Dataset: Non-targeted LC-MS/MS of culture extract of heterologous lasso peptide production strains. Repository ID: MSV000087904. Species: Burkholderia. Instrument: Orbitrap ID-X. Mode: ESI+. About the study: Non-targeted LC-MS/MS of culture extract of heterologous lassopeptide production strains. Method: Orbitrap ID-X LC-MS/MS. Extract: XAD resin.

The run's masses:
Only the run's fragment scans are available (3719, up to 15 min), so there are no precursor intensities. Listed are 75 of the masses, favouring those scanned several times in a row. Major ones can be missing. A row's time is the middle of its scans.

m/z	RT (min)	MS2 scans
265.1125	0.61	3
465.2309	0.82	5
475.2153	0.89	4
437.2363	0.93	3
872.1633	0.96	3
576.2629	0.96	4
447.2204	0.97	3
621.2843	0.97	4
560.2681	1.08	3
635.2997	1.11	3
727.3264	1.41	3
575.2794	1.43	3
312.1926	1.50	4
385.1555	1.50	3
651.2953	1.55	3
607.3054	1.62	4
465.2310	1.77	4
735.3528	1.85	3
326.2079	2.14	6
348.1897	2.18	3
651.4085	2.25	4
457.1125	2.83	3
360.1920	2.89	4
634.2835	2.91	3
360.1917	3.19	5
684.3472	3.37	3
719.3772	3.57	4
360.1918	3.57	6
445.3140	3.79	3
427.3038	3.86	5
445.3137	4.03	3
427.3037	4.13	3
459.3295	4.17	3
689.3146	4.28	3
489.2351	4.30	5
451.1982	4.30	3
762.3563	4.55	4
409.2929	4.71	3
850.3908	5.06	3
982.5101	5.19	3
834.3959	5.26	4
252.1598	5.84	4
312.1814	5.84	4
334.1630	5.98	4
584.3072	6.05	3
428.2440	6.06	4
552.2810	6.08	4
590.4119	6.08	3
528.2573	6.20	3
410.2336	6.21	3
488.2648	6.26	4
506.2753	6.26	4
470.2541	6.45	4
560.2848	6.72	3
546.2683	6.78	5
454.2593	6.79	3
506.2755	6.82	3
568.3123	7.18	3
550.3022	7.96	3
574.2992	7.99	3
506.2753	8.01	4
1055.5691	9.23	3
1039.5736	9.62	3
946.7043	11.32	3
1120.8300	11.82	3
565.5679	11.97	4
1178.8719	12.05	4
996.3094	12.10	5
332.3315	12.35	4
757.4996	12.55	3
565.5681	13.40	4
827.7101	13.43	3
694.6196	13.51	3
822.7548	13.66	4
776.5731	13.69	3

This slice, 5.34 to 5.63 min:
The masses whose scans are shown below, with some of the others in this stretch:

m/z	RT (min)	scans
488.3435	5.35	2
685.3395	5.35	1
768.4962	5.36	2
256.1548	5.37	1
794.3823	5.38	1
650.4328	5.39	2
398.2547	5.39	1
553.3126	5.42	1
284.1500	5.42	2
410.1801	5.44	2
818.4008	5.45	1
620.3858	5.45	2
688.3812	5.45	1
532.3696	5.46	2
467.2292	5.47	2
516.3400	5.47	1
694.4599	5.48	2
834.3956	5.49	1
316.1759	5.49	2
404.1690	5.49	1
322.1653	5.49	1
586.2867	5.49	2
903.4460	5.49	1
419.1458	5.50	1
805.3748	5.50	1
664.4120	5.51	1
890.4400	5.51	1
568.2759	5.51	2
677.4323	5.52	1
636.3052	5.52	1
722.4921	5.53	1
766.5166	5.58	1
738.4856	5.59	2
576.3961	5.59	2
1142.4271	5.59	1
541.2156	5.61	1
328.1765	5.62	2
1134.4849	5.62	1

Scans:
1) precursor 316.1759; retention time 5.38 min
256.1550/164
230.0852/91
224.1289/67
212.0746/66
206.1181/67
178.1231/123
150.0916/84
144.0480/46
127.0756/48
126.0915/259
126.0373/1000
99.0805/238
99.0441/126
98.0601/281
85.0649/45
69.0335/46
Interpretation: Losses from the precursor: C2H4O2 to 256.1550. C15H26NO6+; most likely C15H25NO6 as [M+H]+. No structure assigned. Confidence 0.77.

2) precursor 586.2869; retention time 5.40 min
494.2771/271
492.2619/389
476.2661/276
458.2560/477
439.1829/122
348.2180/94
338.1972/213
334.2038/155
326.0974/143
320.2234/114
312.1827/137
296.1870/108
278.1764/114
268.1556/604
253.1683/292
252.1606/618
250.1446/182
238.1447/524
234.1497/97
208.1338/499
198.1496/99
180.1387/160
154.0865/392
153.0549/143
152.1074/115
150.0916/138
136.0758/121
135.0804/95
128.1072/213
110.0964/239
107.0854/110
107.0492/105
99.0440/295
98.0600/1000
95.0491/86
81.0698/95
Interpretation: Tentative composition C28H44NO12+. Confidence 0.84.

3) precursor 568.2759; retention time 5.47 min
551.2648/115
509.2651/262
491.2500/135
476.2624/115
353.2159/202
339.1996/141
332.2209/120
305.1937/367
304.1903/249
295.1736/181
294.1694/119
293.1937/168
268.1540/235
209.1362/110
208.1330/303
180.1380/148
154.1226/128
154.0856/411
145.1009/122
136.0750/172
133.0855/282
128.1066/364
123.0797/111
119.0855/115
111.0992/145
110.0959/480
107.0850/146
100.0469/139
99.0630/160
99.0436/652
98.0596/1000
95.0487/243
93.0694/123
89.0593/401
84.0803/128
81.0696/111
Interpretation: Peaks explained: 208.1330 C12H18NO2+, 154.0856 C8H12NO2+, 99.0436 C5H7O2+, 89.0593 C4H9O2+. Tentative composition C28H42NO11+. Confidence 0.80.

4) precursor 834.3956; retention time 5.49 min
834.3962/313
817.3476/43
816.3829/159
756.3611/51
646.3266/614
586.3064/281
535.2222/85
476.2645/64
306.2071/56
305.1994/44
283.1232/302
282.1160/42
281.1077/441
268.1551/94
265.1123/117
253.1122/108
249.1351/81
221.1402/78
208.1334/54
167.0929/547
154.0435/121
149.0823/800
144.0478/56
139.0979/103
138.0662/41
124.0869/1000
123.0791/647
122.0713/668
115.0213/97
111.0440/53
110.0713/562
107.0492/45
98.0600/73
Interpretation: Losses from the precursor: H2O to 816.3829. By mass alone: 167.0929 C7H11N4O+, 149.0823 C7H9N4+, 124.0869 C6H10N3+, 122.0713 C6H8N3+, 110.0713 C5H8N3+. Possible markers: 110.0713 (histidine immonium).

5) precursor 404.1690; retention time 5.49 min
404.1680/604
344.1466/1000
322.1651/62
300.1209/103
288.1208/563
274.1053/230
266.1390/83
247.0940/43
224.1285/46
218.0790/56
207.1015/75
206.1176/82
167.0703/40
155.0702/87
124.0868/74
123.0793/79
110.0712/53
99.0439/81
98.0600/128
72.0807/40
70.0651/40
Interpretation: C19H27NNaO7+; most likely C19H27NO7 as [M+Na]+. No structure assigned. Confidence 0.94.

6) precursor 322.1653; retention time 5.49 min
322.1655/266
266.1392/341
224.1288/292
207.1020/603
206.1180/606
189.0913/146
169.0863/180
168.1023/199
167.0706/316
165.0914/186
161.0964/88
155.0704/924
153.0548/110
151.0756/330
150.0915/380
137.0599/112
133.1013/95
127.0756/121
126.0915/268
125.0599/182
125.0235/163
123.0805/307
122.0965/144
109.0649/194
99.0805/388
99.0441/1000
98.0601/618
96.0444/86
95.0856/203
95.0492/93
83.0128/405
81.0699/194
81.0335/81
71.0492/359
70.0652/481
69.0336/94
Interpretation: Assigned ions: 206.1180 C12H16NO2+, 155.0704 C8H11O3+, 99.0441 C5H7O2+, 98.0601 C5H8NO+. Ion formula C17H24NO5+; adduct and structure open. Confidence 0.95.

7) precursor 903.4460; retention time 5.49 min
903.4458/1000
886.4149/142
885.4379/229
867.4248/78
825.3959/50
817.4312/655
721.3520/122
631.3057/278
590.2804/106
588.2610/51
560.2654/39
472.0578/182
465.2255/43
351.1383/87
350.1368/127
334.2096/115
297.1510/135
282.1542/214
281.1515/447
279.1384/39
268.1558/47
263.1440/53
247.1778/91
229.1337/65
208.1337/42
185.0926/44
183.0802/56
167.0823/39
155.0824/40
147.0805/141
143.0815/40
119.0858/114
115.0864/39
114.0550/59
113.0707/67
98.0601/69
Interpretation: Losses from the precursor: 2 H2O to 867.4248. By mass alone: 143.0815 C6H11N2O2+, 119.0858 C9H11+, 114.0550 C5H8NO2+, 113.0707 C5H9N2O+, 98.0601 C5H8NO+.

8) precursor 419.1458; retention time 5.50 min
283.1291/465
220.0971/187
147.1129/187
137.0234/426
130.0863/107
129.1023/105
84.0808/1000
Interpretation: Tentatively Azotochelin, O=C(NCCCCC(NC(=O)c1cccc(O)c1O)C(=O)O)c1cccc(O)c1O (C20H22N2O8, [M+H]+). Confidence 0.68.
Structure candidates for C20H22N2O8 [M+H]+, most likely first: Azotochelin, O=C(NCCCCC(NC(=O)c1cccc(O)c1O)C(=O)O)c1cccc(O)c1O 0.68 | other 0.32

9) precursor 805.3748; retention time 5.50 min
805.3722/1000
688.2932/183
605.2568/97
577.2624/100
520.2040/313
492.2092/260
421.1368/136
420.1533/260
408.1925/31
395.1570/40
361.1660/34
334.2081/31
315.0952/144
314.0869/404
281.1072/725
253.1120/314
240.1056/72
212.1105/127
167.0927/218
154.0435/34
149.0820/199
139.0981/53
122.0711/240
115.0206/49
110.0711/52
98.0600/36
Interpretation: By mass alone: 167.0927 C7H11N4O+, 139.0981 C6H11N4+, 122.0711 C6H8N3+, 110.0711 C5H8N3+.

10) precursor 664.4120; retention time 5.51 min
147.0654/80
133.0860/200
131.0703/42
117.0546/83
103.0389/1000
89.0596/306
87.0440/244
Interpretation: C29H62NO15+; most likely C29H58O15 as [M+NH4]+. No structure assigned. Confidence 0.99. Likely class: Carboxylic acids and derivatives.

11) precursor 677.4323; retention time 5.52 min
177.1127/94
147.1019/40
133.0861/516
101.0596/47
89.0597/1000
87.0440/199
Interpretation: Assigned product ions: 177.1127 C8H17O4+, 147.1019 C7H15O3+, 101.0596 C5H9O2+, 89.0597 C4H9O2+, 87.0440 C4H7O2+. Tentative composition C31H65O15+. Confidence 0.69. Likely class: Organooxygen compounds.

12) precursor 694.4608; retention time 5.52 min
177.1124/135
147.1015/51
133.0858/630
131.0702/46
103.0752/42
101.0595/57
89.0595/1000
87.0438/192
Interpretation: Fragment formulas: 177.1124 C8H17O4+, 147.1015 C7H15O3+, 131.0702 C6H11O3+, 101.0595 C5H9O2+, 89.0595 C4H9O2+, 87.0438 C4H7O2+. C31H68NO15+; most likely C31H64O15 as [M+NH4]+. No structure assigned. Confidence 0.85. Likely class: Organooxygen compounds.

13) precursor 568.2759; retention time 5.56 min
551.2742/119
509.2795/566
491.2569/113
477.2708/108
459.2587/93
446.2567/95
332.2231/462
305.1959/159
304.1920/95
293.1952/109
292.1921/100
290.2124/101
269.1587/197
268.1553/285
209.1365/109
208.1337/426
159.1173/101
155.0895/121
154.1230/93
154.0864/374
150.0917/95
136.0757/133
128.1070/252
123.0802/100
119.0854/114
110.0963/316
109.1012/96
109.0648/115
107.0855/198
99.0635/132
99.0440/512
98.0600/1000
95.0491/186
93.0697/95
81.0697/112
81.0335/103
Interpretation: Assigned ions: 332.2231 C20H30NO3+, 99.0440 C5H7O2+. Tentative composition C28H42NO11+. Confidence 0.59.

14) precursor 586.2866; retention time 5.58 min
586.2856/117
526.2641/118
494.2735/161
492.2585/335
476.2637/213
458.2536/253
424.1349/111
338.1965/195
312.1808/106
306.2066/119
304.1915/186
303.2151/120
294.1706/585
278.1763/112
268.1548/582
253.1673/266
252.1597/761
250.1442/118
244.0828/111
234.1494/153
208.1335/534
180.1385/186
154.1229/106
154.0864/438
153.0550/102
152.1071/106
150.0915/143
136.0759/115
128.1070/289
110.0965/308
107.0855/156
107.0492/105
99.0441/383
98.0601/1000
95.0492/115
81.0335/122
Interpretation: Losses from the precursor: C2H4O2 to 526.2641. Tentative composition C28H44NO12+. Confidence 0.84.

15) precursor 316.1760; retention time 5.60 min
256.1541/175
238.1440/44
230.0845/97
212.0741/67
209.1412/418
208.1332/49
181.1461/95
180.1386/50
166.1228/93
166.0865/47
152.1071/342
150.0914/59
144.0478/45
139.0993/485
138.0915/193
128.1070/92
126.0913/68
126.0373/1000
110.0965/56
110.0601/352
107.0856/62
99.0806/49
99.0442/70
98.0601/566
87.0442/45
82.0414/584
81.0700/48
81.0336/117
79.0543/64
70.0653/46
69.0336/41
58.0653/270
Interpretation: Losses from the precursor: C2H4O2 to 256.1541. Tentative composition C15H26NO6+. Confidence 0.86.

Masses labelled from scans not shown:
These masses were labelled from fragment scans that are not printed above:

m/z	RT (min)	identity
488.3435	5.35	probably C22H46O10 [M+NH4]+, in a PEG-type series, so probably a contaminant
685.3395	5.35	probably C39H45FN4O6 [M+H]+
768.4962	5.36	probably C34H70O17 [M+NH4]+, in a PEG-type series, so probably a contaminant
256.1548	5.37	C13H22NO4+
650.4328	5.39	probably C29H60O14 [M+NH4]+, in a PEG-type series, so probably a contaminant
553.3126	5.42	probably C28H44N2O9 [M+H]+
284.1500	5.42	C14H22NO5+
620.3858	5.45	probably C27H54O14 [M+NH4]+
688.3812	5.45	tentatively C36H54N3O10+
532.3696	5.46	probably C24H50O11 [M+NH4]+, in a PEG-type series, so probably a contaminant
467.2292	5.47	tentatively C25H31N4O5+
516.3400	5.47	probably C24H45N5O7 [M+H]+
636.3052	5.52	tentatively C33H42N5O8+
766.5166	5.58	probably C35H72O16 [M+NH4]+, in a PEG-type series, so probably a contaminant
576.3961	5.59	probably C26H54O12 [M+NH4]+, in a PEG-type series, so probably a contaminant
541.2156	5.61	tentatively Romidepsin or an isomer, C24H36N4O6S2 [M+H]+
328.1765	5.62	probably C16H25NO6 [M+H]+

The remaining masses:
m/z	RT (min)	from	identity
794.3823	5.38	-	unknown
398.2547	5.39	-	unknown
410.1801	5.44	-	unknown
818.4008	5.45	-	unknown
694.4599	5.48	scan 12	probably C31H64O15 [M+NH4]+, in a PEG-type series, so probably a contaminant
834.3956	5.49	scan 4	unknown
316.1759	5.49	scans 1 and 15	probably C15H25NO6 [M+H]+
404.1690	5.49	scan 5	probably C19H27NO7 [M+Na]+
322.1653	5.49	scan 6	C17H24NO5+
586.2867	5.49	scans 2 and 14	tentatively C28H44NO12+
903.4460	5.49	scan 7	unknown
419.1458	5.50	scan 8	tentatively Azotochelin, C20H22N2O8 [M+H]+
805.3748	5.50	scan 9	unknown
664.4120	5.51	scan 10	probably C29H58O15 [M+NH4]+
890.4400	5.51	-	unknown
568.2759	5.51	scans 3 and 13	tentatively C28H42NO11+
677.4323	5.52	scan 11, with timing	probably [M+H]+ of the molecule that gives 694.4599 (C31H64O15), in a PEG-type series, so probably a contaminant
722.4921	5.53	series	likely a PEG-type polymer or detergent, one of a series with steps of C2H4O
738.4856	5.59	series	likely a PEG-type polymer or detergent, one of a series with steps of C2H4O
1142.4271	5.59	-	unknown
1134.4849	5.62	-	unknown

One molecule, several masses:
- At 5.48 min, 2 masses probably come from one molecule, C31H64O15, in a PEG-type series, so probably a contaminant: 694.4599 [M+NH4]+ and 677.4323 [M+H]+.